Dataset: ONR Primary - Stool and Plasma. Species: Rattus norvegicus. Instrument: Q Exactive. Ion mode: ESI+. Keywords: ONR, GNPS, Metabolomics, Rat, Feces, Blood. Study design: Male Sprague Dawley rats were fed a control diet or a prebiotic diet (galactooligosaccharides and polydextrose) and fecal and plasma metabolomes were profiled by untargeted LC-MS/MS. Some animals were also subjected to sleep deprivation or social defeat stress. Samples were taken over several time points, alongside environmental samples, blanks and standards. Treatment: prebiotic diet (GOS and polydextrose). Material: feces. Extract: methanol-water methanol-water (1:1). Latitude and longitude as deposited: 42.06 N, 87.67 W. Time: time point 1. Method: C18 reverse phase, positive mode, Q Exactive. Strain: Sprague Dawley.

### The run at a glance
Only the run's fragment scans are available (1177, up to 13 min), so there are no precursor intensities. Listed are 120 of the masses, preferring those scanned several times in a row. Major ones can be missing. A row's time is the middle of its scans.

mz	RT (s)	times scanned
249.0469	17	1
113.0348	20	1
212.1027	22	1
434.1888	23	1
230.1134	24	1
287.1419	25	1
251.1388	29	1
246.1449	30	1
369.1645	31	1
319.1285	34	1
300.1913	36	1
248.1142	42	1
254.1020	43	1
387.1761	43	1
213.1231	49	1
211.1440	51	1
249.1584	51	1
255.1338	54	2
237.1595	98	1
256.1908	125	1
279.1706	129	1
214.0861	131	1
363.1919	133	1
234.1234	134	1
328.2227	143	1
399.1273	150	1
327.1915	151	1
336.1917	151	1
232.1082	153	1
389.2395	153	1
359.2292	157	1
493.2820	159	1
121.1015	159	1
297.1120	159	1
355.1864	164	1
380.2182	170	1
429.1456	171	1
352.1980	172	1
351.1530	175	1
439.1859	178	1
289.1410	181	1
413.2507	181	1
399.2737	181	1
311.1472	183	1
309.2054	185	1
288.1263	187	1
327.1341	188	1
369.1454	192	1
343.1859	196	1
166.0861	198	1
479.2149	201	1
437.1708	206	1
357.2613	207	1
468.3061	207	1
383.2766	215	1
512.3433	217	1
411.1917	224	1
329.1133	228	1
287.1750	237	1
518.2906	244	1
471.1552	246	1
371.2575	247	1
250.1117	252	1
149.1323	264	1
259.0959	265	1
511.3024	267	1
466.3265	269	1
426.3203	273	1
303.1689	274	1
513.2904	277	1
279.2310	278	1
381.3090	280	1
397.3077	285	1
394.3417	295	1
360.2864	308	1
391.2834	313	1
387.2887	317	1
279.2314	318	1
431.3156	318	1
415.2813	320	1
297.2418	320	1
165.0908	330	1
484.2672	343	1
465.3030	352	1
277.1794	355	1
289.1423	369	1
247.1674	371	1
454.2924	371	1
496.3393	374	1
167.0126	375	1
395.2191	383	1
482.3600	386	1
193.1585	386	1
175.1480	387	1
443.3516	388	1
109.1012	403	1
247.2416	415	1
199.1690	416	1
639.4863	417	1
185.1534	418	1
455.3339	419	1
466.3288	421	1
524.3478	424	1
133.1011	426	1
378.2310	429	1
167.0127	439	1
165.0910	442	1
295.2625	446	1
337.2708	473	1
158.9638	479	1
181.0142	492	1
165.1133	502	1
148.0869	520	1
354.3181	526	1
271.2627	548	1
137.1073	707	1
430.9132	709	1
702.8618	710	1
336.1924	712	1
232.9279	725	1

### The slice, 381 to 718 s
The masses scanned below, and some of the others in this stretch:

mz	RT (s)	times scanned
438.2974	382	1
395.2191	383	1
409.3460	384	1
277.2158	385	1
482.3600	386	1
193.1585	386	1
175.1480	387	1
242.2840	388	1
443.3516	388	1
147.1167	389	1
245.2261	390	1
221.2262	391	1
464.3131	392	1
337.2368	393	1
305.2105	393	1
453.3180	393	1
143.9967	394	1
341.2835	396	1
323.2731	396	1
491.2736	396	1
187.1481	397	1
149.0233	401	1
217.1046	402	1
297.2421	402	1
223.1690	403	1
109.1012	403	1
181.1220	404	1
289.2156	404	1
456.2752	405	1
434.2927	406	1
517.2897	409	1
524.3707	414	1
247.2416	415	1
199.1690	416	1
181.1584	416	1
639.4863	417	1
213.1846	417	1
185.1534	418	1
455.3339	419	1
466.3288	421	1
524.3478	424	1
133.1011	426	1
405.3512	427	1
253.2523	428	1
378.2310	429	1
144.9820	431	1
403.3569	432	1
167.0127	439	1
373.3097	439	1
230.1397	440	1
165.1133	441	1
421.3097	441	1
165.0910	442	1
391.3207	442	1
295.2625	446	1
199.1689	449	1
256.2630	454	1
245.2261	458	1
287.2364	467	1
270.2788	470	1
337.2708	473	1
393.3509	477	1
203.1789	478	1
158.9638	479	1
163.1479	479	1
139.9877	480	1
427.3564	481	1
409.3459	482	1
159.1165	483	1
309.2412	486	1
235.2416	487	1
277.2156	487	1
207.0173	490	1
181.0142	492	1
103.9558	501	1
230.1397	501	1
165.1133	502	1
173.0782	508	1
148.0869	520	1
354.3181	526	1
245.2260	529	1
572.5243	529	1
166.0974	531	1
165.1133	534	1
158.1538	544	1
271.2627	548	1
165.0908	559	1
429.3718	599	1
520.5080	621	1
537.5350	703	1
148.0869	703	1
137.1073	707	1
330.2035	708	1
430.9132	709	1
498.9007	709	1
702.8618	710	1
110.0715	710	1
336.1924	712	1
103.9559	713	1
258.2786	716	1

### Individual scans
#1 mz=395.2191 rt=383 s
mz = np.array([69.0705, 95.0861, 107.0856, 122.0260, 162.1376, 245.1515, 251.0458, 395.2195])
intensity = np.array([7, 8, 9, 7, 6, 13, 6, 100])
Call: Tentative composition C23H32NaO4+. Estimated probability 0.82.
Peaks: 69.0705 = C5H9+; 95.0861 = C7H11+; 107.0856 = C8H11+; 245.1515 = C14H22NaO2+; 395.2195 = C23H32NaO4+ (precursor)
Possible structures for C23H32O4 [M+Na]+ (probability): C=C(C)C1CCC(C)=CC1c1c(O)cc(CCCCC)c(C(=O)OC)c1O: 11%; CCCCCc1cc2c(c(O)c1C(=O)OC)C1C=C(C)CCC1C(C)(C)O2: 4%; other: 85%

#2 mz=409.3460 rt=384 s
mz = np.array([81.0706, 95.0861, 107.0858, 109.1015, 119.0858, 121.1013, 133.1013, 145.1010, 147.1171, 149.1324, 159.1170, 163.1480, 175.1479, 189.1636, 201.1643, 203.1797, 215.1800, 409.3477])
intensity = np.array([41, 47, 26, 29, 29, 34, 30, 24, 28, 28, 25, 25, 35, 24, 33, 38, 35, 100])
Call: The ion is C29H45O+. Estimated probability 1.00.
Peaks: 81.0706 = C6H9+; 95.0861 = C7H11+; 107.0858 = C8H11+; 109.1015 = C8H13+; 119.0858 = C9H11+; 121.1013 = C9H13+; 133.1013 = C10H13+; 145.1010 = C11H13+; 147.1171 = C11H15+; 149.1324 = C11H17+; 159.1170 = C12H15+; 163.1480 = C12H19+; 175.1479 = C13H19+; 189.1636 = C14H21+; 201.1643 = C15H21+; 203.1797 = C15H23+; 215.1800 = C16H23+; 409.3477 = C29H45O+ (precursor)

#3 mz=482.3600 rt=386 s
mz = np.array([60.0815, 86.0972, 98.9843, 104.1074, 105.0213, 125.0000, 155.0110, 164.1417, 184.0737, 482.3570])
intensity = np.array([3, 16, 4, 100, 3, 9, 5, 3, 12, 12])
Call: [M+H]+ of LPC O-16:0, C24H52NO6P; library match, given at the level the spectrum supports. Branching and the place of the chain on the backbone are not determined.
Peaks: 60.0815 = C3H10N+; 86.0972 = C5H12N+; 104.1074 = C5H14NO+; 125.0000 = C2H6O4P+; 184.0737 = C5H15NO4P+; 482.3570 = C24H53NO6P+ (precursor)

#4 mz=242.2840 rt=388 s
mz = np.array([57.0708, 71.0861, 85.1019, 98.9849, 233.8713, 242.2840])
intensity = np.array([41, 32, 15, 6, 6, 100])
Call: The ion is C16H36N+. This scan alone may not settle the call. Estimated probability 0.98.
Peaks: 57.0708 = C4H9+; 71.0861 = C5H11+; 85.1019 = C6H13+; 242.2840 = C16H36N+ (precursor)

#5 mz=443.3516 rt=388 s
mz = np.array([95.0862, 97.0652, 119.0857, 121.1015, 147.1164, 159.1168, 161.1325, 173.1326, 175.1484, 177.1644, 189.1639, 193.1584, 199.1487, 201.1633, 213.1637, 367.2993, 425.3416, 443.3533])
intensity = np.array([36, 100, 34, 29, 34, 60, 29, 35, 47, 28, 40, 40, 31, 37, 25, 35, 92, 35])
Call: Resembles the [M+H]+ spectrum of 22-Hydoxy-2-hopen-1-one (CC(C)(O)C1CCC2(C)C1CCC1(C)C2CCC2C3(C)C(=O)C=CC(C)(C)C3CCC21C, m/z 441.3727); the precursor differs by +O -CH2. That gives C29H46O3 ([M+H]+). The scaffold is a hypothesis.
Peaks: 95.0862 = C7H11+; 97.0652 = C6H9O+; 119.0857 = C9H11+; 121.1015 = C9H13+; 147.1164 = C11H15+; 159.1168 = C12H15+; 161.1325 = C12H17+; 173.1326 = C13H17+; 175.1484 = C13H19+; 177.1644 = C13H21+; 189.1639 = C14H21+; 193.1584 = C13H21O+; 199.1487 = C15H19+; 201.1633 = C15H21+; 213.1637 = C16H21+; 367.2993 = C26H39O+ loss of C3H8O2; 425.3416 = C29H45O2+ loss of H2O; 443.3533 = C29H47O3+ (precursor)

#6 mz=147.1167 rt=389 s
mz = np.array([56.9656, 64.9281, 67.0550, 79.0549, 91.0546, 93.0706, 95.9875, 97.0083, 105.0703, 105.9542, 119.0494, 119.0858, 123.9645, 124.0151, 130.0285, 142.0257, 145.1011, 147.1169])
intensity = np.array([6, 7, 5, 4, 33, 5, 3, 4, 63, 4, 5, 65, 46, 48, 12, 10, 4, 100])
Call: Tentative composition C11H15+. Estimated probability 0.89.
Peaks: 67.0550 = C5H7+ loss of C6H8; 79.0549 = C6H7+ loss of C5H8; 91.0546 = C7H7+ loss of C4H8; 93.0706 = C7H9+ loss of C4H6; 105.0703 = C8H9+ loss of C3H6; 119.0858 = C9H11+ loss of C2H4; 147.1169 = C11H15+ (precursor)

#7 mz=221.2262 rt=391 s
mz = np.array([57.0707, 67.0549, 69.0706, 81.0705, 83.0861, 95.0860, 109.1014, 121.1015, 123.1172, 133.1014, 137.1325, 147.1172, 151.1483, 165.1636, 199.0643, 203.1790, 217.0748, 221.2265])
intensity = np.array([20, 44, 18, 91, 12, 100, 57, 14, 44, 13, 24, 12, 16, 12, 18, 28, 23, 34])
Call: The ion is C16H29+. Estimated probability 1.00.
Peaks: 57.0707 = C4H9+; 67.0549 = C5H7+; 69.0706 = C5H9+; 81.0705 = C6H9+; 83.0861 = C6H11+; 95.0860 = C7H11+; 109.1014 = C8H13+; 121.1015 = C9H13+; 123.1172 = C9H15+ loss of C7H14; 137.1325 = C10H17+ loss of C6H12; 151.1483 = C11H19+ loss of C5H10; 165.1636 = C12H21+ loss of C4H8; 221.2265 = C16H29+ (precursor)

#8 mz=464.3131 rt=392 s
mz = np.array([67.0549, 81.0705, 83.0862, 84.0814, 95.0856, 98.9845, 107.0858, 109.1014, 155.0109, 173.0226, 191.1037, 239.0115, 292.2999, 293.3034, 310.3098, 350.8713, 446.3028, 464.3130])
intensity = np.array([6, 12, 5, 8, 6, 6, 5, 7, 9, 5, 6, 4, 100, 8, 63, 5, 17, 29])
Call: C23H47NO6P+; most likely C23H46NO6P as [M+H]+. No structure assigned. Estimated probability 0.95.
Peaks: 67.0549 = C5H7+; 81.0705 = C6H9+; 83.0862 = C6H11+; 84.0814 = C5H10N+; 95.0856 = C7H11+; 98.9845 = H4O4P+; 107.0858 = C8H11+; 109.1014 = C8H13+; 155.0109 = C3H8O5P+; 292.2999 = C20H38N+; 310.3098 = C20H40NO+; 446.3028 = C23H45NO5P+ loss of H2O; 464.3130 = C23H47NO6P+ (precursor)
Possible structures for C23H46NO6P [M+H]+ (probability): CCCCCC=CCC=CCCCCCCCCNCCOP(=O)(O)OCC(O)CO (in silico): 13%; other: 87%

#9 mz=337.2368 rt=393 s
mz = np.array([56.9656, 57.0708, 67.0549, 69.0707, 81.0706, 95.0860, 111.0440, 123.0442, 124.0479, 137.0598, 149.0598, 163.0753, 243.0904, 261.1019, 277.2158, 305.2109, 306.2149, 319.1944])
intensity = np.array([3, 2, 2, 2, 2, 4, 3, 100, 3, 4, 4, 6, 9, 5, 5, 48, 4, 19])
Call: Tentative composition C20H33O4+. Estimated probability 0.52.
Peaks: 123.0442 = C7H7O2+; 149.0598 = C9H9O2+; 163.0753 = C10H11O2+; 277.2158 = C18H29O2+ loss of C2H4O2; 305.2109 = C19H29O3+ loss of CH4O
Possible structures for C20H32O4 [M+H]+ (probability): COC(=O)CCCCCCCCCCCCc1cc(O)cc(O)c1 (in silico): 14%; other: 86%

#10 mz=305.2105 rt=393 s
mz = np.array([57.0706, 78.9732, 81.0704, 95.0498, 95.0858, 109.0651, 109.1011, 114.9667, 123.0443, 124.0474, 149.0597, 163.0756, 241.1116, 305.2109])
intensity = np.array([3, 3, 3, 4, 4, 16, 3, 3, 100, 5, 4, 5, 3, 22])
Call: Tentative composition C19H29O3+. Estimated probability 0.79.
Peaks: 95.0858 = C7H11+; 109.0651 = C7H9O+; 123.0443 = C7H7O2+; 149.0597 = C9H9O2+; 163.0756 = C10H11O2+; 305.2109 = C19H29O3+ (precursor)

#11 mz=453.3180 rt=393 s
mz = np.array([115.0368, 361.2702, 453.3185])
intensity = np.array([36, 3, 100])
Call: C24H46NaO6+; most likely C24H46O6 as [M+Na]+. No structure assigned. Estimated probability 0.96.
Peaks: 115.0368 = C3H8NaO3+; 361.2702 = C21H38NaO3+ loss of C3H8O3; 453.3185 = C24H46NaO6+ (precursor)

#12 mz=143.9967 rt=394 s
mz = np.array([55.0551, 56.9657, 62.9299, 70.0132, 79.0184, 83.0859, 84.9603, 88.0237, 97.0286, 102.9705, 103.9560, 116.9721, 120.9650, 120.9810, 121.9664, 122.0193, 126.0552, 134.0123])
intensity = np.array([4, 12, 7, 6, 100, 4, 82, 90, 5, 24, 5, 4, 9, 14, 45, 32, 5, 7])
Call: By mass alone: 79.0184 C5H3O+.

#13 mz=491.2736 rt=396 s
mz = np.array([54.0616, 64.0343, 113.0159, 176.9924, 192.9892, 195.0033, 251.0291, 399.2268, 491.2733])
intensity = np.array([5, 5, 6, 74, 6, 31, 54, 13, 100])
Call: A weak lead: LPG O-16:1, C22H45O8P, [M+Na]+. Estimated probability 0.70.
Peaks: 176.9924 = C3H7NaO5P+; 195.0033 = C3H9NaO6P+; 251.0291 = C6H13NaO7P+; 399.2268 = C19H37NaO5P+ loss of C3H8O3; 491.2733 = C22H45NaO8P+ (precursor)

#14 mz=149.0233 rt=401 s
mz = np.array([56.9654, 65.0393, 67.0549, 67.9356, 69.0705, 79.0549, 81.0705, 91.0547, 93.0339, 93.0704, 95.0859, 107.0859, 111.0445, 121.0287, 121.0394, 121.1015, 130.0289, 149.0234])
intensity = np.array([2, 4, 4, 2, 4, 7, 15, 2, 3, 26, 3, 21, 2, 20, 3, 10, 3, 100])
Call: The ion is C8H5O3+.

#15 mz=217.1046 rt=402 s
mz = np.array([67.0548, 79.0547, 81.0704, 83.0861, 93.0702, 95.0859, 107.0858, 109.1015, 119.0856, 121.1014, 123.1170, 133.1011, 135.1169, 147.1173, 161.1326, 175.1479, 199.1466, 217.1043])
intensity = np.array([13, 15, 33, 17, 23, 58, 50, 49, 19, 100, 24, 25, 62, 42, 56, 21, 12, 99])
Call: Tentative composition C8H18NaO5+. This spectrum alone may not be enough to confirm it.

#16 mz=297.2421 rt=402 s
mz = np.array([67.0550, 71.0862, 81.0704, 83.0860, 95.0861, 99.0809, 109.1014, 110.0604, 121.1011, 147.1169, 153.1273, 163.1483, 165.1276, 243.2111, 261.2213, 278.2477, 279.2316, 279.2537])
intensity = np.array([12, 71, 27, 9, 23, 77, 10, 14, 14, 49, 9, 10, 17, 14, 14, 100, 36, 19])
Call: The ion is C18H33O3+. Estimated probability 1.00.
Peaks: 67.0550 = C5H7+; 71.0862 = C5H11+; 81.0704 = C6H9+; 83.0860 = C6H11+; 95.0861 = C7H11+; 99.0809 = C6H11O+; 109.1014 = C8H13+; 121.1011 = C9H13+; 147.1169 = C11H15+; 153.1273 = C10H17O+; 163.1483 = C12H19+; 165.1276 = C11H17O+; 243.2111 = C18H27+ loss of 3 H2O; 261.2213 = C18H29O+ loss of 2 H2O; 279.2316 = C18H31O2+ loss of H2O

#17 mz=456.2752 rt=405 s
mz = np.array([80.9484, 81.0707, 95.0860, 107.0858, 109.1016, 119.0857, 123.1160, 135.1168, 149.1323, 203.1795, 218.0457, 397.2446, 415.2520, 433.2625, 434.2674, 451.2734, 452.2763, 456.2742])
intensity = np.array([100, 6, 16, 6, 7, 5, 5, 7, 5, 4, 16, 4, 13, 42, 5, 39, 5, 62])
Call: The ion is C22H43NNaO5S+. Another ion of the same compound would help confirm this. Much of the strong signal is not assigned to this ion.

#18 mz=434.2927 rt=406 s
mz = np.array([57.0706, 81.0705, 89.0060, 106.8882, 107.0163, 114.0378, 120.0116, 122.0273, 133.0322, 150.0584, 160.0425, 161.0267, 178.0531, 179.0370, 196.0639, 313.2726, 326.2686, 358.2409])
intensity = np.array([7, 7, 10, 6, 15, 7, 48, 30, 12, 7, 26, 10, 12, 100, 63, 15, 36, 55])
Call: C22H44NO5S+; most likely C22H43NO5S as [M+H]+. No structure assigned. Estimated probability 0.98.
Peaks: 57.0706 = C4H9+; 81.0705 = C6H9+; 89.0060 = C3H5OS+; 107.0163 = C3H7O2S+; 114.0378 = C5H8NS+; 120.0116 = C3H6NO2S+; 122.0273 = C3H8NO2S+; 133.0322 = C5H9O2S+; 150.0584 = C5H12NO2S+; 160.0425 = C6H10NO2S+; 161.0267 = C6H9O3S+; 178.0531 = C6H12NO3S+; 179.0370 = C6H11O4S+; 196.0639 = C6H14NO4S+; 326.2686 = C19H36NO3+; 358.2409 = C19H36NO3S+ loss of C3H8O2
Possible structures for C22H43NO5S [M+H]+ (probability): CCCCCCCCCCCCCCCC(=O)NC(CSCC(O)CO)C(=O)O: 50%; CCCCCCCCCCCCCCCC(=O)NC(CSC(CO)CO)C(=O)O: 9%; other: 41%

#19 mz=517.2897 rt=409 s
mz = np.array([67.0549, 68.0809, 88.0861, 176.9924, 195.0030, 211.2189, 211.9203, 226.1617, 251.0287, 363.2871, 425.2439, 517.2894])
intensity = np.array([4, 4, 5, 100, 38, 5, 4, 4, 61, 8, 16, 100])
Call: A weak lead: LPG O-18:2, C24H47O8P, [M+Na]+. Estimated probability 0.66.
Peaks: 67.0549 = C5H7+; 176.9924 = C3H7NaO5P+; 195.0030 = C3H9NaO6P+; 251.0287 = C6H13NaO7P+; 363.2871 = C21H40NaO3+; 517.2894 = C24H47NaO8P+ (precursor)

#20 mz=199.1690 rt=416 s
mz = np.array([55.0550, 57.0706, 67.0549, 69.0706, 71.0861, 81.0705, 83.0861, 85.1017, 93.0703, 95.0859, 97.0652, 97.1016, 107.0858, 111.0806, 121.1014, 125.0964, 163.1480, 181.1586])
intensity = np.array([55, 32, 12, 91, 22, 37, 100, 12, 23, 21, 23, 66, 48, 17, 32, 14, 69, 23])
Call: The ion is C12H23O2+. Estimated probability 1.00.
Peaks: 55.0550 = C4H7+; 57.0706 = C4H9+; 67.0549 = C5H7+; 69.0706 = C5H9+; 71.0861 = C5H11+; 81.0705 = C6H9+; 83.0861 = C6H11+; 85.1017 = C6H13+; 93.0703 = C7H9+; 95.0859 = C7H11+; 97.0652 = C6H9O+; 97.1016 = C7H13+; 107.0858 = C8H11+; 111.0806 = C7H11O+ loss of C5H12O; 121.1014 = C9H13+; 125.0964 = C8H13O+ loss of C4H10O; 163.1480 = C12H19+ loss of 2 H2O; 181.1586 = C12H21O+ loss of H2O

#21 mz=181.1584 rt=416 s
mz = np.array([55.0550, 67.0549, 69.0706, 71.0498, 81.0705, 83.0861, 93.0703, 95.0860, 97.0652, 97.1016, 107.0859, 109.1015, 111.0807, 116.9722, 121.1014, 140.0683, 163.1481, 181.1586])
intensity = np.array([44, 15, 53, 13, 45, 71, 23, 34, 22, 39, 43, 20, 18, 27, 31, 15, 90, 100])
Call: The ion is C12H21O+. Estimated probability 1.00.
Peaks: 55.0550 = C4H7+; 67.0549 = C5H7+; 69.0706 = C5H9+; 71.0498 = C4H7O+; 81.0705 = C6H9+; 83.0861 = C6H11+ loss of C6H10O; 93.0703 = C7H9+ loss of C5H12O; 95.0860 = C7H11+ loss of C5H10O; 97.0652 = C6H9O+ loss of C6H12; 97.1016 = C7H13+ loss of C5H8O; 107.0859 = C8H11+ loss of C4H10O; 109.1015 = C8H13+ loss of C4H8O; 111.0807 = C7H11O+ loss of C5H10; 121.1014 = C9H13+ loss of C3H8O; 163.1481 = C12H19+ loss of H2O; 181.1586 = C12H21O+ (precursor)

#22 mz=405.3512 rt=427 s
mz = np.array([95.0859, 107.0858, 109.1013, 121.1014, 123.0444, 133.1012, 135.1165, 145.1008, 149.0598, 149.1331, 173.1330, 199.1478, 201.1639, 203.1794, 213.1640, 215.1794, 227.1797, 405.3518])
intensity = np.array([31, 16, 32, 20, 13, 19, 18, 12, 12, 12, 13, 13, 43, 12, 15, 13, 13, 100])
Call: The ion is C30H45+. Estimated probability 0.98.
Peaks: 95.0859 = C7H11+; 107.0858 = C8H11+; 109.1013 = C8H13+; 121.1014 = C9H13+; 133.1012 = C10H13+; 135.1165 = C10H15+; 145.1008 = C11H13+; 149.1331 = C11H17+; 173.1330 = C13H17+; 199.1478 = C15H19+; 201.1639 = C15H21+; 203.1794 = C15H23+; 213.1640 = C16H21+; 215.1794 = C16H23+; 227.1797 = C17H23+; 405.3518 = C30H45+ (precursor)
Possible structures for C30H48O2 [M+H-2H2O]+ (probability): Ganodermadiol, CC(=CCCC(C)C1CCC2(C)C3=CCC4C(C)(CCC(O)C4(C)C)C3=CCC12C)CO: 11%; other: 89%

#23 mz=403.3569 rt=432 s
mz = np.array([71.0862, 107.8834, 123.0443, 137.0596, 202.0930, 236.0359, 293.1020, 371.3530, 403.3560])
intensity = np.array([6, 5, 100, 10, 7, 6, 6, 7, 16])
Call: The ion is C27H47O2+. Estimated probability 0.91.
Peaks: 71.0862 = C5H11+; 123.0443 = C7H7O2+; 137.0596 = C8H9O2+; 403.3560 = C27H47O2+ (precursor)
Possible structures for C27H46O2 [M+H]+ (probability): 2-octyldodecyl benzoate, CCCCCCCCCCC(CCCCCCCC)COC(=O)c1ccccc1: 11%; icosyl benzoate, CCCCCCCCCCCCCCCCCCCCOC(=O)c1ccccc1: 8%; 3-henicos-1-enylbenzene-1,2-diol, CCCCCCCCCCCCCCCCCCCC=Cc1cccc(O)c1O: 5%; other: 76%

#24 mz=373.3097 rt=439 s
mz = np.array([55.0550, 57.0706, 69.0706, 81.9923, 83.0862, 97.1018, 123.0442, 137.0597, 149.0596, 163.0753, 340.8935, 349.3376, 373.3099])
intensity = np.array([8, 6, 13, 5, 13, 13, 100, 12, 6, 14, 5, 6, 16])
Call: The ion is C25H41O2+. Another ion of the same compound would help confirm this. Estimated probability 0.97.
Peaks: 55.0550 = C4H7+; 57.0706 = C4H9+; 69.0706 = C5H9+; 83.0862 = C6H11+; 97.1018 = C7H13+; 123.0442 = C7H7O2+; 137.0597 = C8H9O2+; 149.0596 = C9H9O2+; 163.0753 = C10H11O2+; 373.3099 = C25H41O2+ (precursor)

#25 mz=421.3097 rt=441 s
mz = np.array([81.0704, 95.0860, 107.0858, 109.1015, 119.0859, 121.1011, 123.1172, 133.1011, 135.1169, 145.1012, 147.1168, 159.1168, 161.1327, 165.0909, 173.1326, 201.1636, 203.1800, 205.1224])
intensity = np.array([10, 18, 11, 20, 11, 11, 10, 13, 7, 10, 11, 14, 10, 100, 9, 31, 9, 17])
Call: The ion is C29H41O2+. Estimated probability 0.92.
Peaks: 81.0704 = C6H9+; 95.0860 = C7H11+; 107.0858 = C8H11+; 109.1015 = C8H13+; 119.0859 = C9H11+; 121.1011 = C9H13+; 123.1172 = C9H15+; 133.1011 = C10H13+; 135.1169 = C10H15+; 145.1012 = C11H13+; 147.1168 = C11H15+; 159.1168 = C12H15+; 161.1327 = C12H17+; 165.0909 = C10H13O2+; 173.1326 = C13H17+; 201.1636 = C15H21+; 203.1800 = C15H23+; 205.1224 = C13H17O2+
Possible structures (probability): CC(C)=CCCC(C)=CC=CC(C)=CC=CC1(C)CCc2c(C)c(O)c(C)c(C)c2O1 as [M+H]+: 19%; COc1cc(C)c(OC)c(CC=C(C)CC(O)C=C(C)CCC=C(C)C(O)CC=C(C)C)c1 as [M+H-2H2O]+ (in silico): 8%; other: 73%

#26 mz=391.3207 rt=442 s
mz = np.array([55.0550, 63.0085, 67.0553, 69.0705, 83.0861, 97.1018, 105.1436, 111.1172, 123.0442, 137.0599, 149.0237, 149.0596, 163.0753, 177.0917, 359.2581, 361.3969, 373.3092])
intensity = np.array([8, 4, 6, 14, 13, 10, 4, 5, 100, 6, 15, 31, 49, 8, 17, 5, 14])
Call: The ion is C25H43O3+. Estimated probability 1.00.
Peaks: 55.0550 = C4H7+; 63.0085 = CH3O3+; 67.0553 = C5H7+; 69.0705 = C5H9+; 83.0861 = C6H11+; 97.1018 = C7H13+; 111.1172 = C8H15+; 123.0442 = C7H7O2+; 137.0599 = C8H9O2+; 149.0596 = C9H9O2+; 163.0753 = C10H11O2+; 177.0917 = C11H13O2+; 373.3092 = C25H41O2+ loss of H2O
Possible structures for C25H42O3 [M+H]+ (probability): 1-(3,5-dihydroxyphenyl)nonadecan-2-one, CCCCCCCCCCCCCCCCCC(=O)Cc1cc(O)cc(O)c1: 10%; OCCCCCCCCCCC=CCCCCCCCc1cc(O)cc(O)c1 (in silico): 3%; other: 87%

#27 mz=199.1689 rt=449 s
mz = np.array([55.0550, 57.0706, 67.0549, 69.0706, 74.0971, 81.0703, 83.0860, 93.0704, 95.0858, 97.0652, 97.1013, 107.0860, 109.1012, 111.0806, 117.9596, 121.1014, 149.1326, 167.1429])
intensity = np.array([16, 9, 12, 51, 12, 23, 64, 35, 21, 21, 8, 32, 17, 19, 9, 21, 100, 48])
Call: The ion is C12H23O2+. Estimated probability 1.00.
Peaks: 55.0550 = C4H7+; 57.0706 = C4H9+; 67.0549 = C5H7+; 69.0706 = C5H9+; 81.0703 = C6H9+; 83.0860 = C6H11+; 93.0704 = C7H9+; 95.0858 = C7H11+; 97.0652 = C6H9O+; 97.1013 = C7H13+; 107.0860 = C8H11+; 109.1012 = C8H13+ loss of C4H10O2; 111.0806 = C7H11O+ loss of C5H12O; 121.1014 = C9H13+; 149.1326 = C11H17+; 167.1429 = C11H19O+ loss of CH4O

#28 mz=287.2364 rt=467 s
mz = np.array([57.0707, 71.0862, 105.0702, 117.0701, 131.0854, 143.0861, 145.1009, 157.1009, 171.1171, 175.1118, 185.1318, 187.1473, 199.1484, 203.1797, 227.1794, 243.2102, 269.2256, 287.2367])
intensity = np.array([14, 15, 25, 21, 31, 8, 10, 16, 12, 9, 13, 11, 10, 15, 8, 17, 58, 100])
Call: The ion is C20H31O+. Estimated probability 1.00.
Peaks: 57.0707 = C4H9+; 71.0862 = C5H11+; 105.0702 = C8H9+; 117.0701 = C9H9+; 131.0854 = C10H11+; 143.0861 = C11H11+; 145.1009 = C11H13+; 157.1009 = C12H13+; 171.1171 = C13H15+; 175.1118 = C12H15O+; 185.1318 = C14H17+; 199.1484 = C15H19+ loss of C5H12O; 203.1797 = C15H23+ loss of C5H8O; 227.1794 = C17H23+ loss of C3H8O; 243.2102 = C18H27+ loss of C2H4O; 269.2256 = C20H29+ loss of H2O; 287.2367 = C20H31O+ (precursor)

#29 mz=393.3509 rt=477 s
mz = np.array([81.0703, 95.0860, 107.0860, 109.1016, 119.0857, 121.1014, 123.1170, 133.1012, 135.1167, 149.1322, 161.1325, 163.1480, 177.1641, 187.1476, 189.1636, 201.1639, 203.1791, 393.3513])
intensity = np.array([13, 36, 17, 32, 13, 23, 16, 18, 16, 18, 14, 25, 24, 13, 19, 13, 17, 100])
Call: The ion is C29H45+. Estimated probability 1.00.
Peaks: 81.0703 = C6H9+; 95.0860 = C7H11+; 107.0860 = C8H11+; 109.1016 = C8H13+; 119.0857 = C9H11+; 121.1014 = C9H13+; 123.1170 = C9H15+; 133.1012 = C10H13+; 135.1167 = C10H15+; 149.1322 = C11H17+; 161.1325 = C12H17+; 163.1480 = C12H19+; 177.1641 = C13H21+; 187.1476 = C14H19+; 189.1636 = C14H21+; 201.1639 = C15H21+; 203.1791 = C15H23+; 393.3513 = C29H45+ (precursor)

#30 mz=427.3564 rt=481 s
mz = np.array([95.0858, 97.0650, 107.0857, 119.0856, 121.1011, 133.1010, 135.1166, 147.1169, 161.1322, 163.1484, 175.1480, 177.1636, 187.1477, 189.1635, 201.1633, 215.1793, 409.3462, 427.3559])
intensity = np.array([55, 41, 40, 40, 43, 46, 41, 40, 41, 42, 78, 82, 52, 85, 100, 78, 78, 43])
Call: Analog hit: Soyaspongenol C | CC1(C)C=CC2(C)CCC3(C)C(=CCC4C5(C)CCC(O)C(C)(CO)C5CCC43C)C2C1 | [M+H]+ | delta -14.0157 | -CH2. Formula C29H46O2, [M+H]+. Suggests one CH2 fewer (demethylated form or lower homolog). The link is tentative.
Peaks: 95.0858 = C7H11+; 97.0650 = C6H9O+; 107.0857 = C8H11+; 119.0856 = C9H11+; 121.1011 = C9H13+; 133.1010 = C10H13+; 135.1166 = C10H15+; 147.1169 = C11H15+; 161.1322 = C12H17+; 163.1484 = C12H19+; 175.1480 = C13H19+; 177.1636 = C13H21+; 187.1477 = C14H19+; 189.1635 = C14H21+; 201.1633 = C15H21+; 215.1793 = C16H23+; 409.3462 = C29H45O+ loss of H2O; 427.3559 = C29H47O2+ (precursor)

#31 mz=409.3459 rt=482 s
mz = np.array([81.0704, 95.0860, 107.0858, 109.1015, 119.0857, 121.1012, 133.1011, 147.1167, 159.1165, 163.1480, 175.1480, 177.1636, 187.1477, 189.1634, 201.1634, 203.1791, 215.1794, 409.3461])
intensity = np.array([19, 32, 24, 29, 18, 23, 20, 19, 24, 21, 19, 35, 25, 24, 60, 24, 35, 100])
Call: Comes out with scan 30, and the two masses fit one molecule, C29H46O2, as [M+H]+ there and [M+H-H2O]+ here. That would make the ion C29H45O+.
Peaks: 81.0704 = C6H9+; 95.0860 = C7H11+; 107.0858 = C8H11+; 109.1015 = C8H13+; 119.0857 = C9H11+; 121.1012 = C9H13+; 133.1011 = C10H13+; 147.1167 = C11H15+; 159.1165 = C12H15+; 163.1480 = C12H19+; 175.1480 = C13H19+; 177.1636 = C13H21+; 187.1477 = C14H19+; 189.1634 = C14H21+; 201.1634 = C15H21+; 203.1791 = C15H23+; 215.1794 = C16H23+; 409.3461 = C29H45O+ (precursor)

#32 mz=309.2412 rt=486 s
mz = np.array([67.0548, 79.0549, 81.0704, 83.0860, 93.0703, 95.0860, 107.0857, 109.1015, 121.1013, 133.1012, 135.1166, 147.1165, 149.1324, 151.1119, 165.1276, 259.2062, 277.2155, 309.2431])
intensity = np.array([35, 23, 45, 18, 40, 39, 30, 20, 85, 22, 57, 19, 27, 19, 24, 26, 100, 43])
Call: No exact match. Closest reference: FA 18:1;O methyl ester ([M+H-H2O]+ 295.2632), shifted by +13.9793 (+O -H2). That gives C19H33O3+. Suggests CH2 oxidized to a carbonyl. The scaffold is a hypothesis.
Peaks: 67.0548 = C5H7+; 79.0549 = C6H7+; 81.0704 = C6H9+; 83.0860 = C6H11+; 93.0703 = C7H9+; 95.0860 = C7H11+; 107.0857 = C8H11+; 109.1015 = C8H13+; 121.1013 = C9H13+; 133.1012 = C10H13+; 135.1166 = C10H15+; 147.1165 = C11H15+; 149.1324 = C11H17+; 151.1119 = C10H15O+; 165.1276 = C11H17O+; 259.2062 = C18H27O+; 277.2155 = C18H29O2+ loss of CH4O; 309.2431 = C19H33O3+ (precursor)

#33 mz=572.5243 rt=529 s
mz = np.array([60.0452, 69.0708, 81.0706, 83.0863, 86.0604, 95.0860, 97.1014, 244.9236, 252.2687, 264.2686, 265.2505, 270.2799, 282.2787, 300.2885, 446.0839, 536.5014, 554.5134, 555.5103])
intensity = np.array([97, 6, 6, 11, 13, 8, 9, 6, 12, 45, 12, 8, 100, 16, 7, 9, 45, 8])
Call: C34H70NO5+; most likely C34H69NO5 as [M+H]+. No structure assigned. Estimated probability 0.98. Class: Sphingolipids.
Peaks: 60.0452 = C2H6NO+; 69.0708 = C5H9+; 81.0706 = C6H9+; 83.0863 = C6H11+; 86.0604 = C4H8NO+; 95.0860 = C7H11+; 97.1014 = C7H13+; 252.2687 = C17H34N+; 264.2686 = C18H34N+; 270.2799 = C17H36NO+; 282.2787 = C18H36NO+; 554.5134 = C34H68NO4+ loss of H2O

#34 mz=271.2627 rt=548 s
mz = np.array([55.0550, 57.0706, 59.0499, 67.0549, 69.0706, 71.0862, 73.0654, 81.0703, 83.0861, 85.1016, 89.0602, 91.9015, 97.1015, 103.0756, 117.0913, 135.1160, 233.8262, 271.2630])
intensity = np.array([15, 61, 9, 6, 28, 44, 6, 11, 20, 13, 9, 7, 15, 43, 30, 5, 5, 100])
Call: C17H35O2+; most likely C17H34O2 as [M+H]+. No structure assigned. Estimated probability 0.97.
Peaks: 55.0550 = C4H7+; 57.0706 = C4H9+; 59.0499 = C3H7O+; 67.0549 = C5H7+; 69.0706 = C5H9+; 71.0862 = C5H11+; 73.0654 = C4H9O+; 81.0703 = C6H9+; 83.0861 = C6H11+; 85.1016 = C6H13+; 97.1015 = C7H13+; 103.0756 = C5H11O2+; 117.0913 = C6H13O2+; 135.1160 = C10H15+; 271.2630 = C17H35O2+ (precursor)
Possible structures for C17H34O2 [M+H]+ (probability): Methyl hexadecanoate, CCCCCCCCCCCCCCCC(=O)OC: 37%; other: 63%

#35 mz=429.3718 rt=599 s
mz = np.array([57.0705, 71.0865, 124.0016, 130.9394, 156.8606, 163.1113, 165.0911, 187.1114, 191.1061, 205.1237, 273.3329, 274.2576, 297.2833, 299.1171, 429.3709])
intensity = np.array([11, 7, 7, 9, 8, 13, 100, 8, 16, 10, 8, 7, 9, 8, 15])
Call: The ion is C29H49O2+. Estimated probability 0.93.
Peaks: 57.0705 = C4H9+; 71.0865 = C5H11+; 163.1113 = C11H15O+; 165.0911 = C10H13O2+; 187.1114 = C13H15O+; 191.1061 = C12H15O2+; 429.3709 = C29H49O2+ (precursor)

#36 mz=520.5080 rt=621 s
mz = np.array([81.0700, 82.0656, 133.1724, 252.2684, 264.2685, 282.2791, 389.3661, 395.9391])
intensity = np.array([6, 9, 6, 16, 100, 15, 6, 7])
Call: Fragments are those of a ceramide. Mass fits Cer 18:1;O2/16:0, C34H67NO3, as [M+H-H2O]+.
Peaks: 81.0700 = C6H9+; 82.0656 = C5H8N+; 252.2684 = C17H34N+; 264.2685 = C18H34N+; 282.2791 = C18H36NO+

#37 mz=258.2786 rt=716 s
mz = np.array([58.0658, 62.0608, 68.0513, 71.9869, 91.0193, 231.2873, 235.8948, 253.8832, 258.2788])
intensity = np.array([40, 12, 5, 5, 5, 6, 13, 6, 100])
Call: The ion is C16H36NO+. Estimated probability 0.96.
Peaks: 58.0658 = C3H8N+; 62.0608 = C2H8NO+; 258.2788 = C16H36NO+ (precursor)

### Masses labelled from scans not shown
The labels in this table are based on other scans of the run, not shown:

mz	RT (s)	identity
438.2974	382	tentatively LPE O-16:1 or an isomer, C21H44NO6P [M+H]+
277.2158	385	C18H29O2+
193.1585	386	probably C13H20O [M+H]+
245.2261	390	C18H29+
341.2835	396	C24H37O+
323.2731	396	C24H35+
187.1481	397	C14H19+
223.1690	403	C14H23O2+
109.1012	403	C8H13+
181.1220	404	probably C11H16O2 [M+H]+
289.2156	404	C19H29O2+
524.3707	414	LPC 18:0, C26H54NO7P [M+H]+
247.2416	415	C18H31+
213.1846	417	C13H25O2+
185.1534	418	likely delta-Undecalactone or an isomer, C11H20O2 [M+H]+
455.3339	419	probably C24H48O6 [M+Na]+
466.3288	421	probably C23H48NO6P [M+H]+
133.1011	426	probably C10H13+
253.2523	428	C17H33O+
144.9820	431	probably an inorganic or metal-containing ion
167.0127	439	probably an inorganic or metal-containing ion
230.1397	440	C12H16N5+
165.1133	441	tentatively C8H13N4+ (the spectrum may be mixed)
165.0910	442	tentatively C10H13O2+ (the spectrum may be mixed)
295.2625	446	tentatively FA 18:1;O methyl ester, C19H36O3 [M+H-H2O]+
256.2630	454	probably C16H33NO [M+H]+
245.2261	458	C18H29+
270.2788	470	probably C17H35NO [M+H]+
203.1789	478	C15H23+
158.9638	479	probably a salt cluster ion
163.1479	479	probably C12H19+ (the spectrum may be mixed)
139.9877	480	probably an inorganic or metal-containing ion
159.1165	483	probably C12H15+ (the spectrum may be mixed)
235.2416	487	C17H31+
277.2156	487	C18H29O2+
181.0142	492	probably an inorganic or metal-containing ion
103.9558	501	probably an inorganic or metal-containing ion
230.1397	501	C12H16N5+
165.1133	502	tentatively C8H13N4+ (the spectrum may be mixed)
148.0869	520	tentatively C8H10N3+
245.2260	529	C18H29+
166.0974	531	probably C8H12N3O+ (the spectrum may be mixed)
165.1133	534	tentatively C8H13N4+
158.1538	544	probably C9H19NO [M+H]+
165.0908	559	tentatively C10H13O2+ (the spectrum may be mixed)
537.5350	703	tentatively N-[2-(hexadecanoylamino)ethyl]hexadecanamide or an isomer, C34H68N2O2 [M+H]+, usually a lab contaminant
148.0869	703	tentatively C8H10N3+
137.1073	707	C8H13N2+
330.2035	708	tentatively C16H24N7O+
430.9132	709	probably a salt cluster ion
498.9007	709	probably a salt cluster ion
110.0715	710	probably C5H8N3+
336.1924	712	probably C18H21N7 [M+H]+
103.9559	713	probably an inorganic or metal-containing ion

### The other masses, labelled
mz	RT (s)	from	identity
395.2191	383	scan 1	tentatively C23H32NaO4+
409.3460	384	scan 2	C29H45O+
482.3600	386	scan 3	putatively LPC O-16:0, C24H52NO6P [M+H]+
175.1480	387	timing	probably [M+H-H2O]+ of the molecule that gives 193.1585 (C13H20O)
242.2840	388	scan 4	probably C16H36N+
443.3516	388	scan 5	probably C29H46O3 [M+H]+
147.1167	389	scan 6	tentatively C11H15+
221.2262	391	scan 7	C16H29+
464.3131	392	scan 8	probably C23H46NO6P [M+H]+
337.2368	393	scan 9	tentatively C20H33O4+
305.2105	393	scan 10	tentatively C19H29O3+
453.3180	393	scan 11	probably C24H46O6 [M+Na]+
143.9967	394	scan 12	unknown
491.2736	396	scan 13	tentatively LPG O-16:1, C22H45O8P [M+Na]+
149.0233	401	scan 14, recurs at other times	probably C8H5O3+ (perhaps background, or a peak's tail)
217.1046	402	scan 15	tentatively C8H18NaO5+
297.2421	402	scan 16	C18H33O3+
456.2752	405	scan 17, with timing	probably [M+Na]+ of the molecule that gives 434.2927 (C22H43NO5S)
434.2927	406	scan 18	probably C22H43NO5S [M+H]+
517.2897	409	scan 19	tentatively LPG O-18:2, C24H47O8P [M+Na]+
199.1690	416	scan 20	C12H23O2+
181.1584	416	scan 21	C12H21O+
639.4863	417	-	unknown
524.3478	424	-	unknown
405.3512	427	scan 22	C30H45+
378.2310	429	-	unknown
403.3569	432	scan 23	C27H47O2+
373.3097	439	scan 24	probably C25H41O2+
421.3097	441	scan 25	C29H41O2+
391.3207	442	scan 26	C25H43O3+
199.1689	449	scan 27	C12H23O2+
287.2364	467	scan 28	C20H31O+
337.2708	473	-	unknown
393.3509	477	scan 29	C29H45+
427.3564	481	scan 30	probably C29H46O2 [M+H]+
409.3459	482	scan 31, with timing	probably [M+H-H2O]+ of the molecule that gives 427.3564 (C29H46O2)
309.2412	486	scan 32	C19H33O3+
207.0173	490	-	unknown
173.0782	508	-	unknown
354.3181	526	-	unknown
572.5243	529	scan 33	probably C34H69NO5 [M+H]+
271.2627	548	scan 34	probably C17H34O2 [M+H]+
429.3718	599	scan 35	C29H49O2+
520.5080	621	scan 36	Cer 18:1;O2/16:0, C34H67NO3 [M+H-H2O]+
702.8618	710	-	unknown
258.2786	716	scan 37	C16H36NO+

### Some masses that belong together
- At 386 s, 2 masses probably come from one molecule, C13H20O: 193.1585 [M+H]+ and 175.1480 [M+H-H2O]+.
- At 406 s, 2 masses probably come from one molecule, C22H43NO5S: 434.2927 [M+H]+ and 456.2752 [M+Na]+.
- At 481 s, 2 masses probably come from one molecule, C29H46O2: 427.3564 [M+H]+ and 409.3459 [M+H-H2O]+.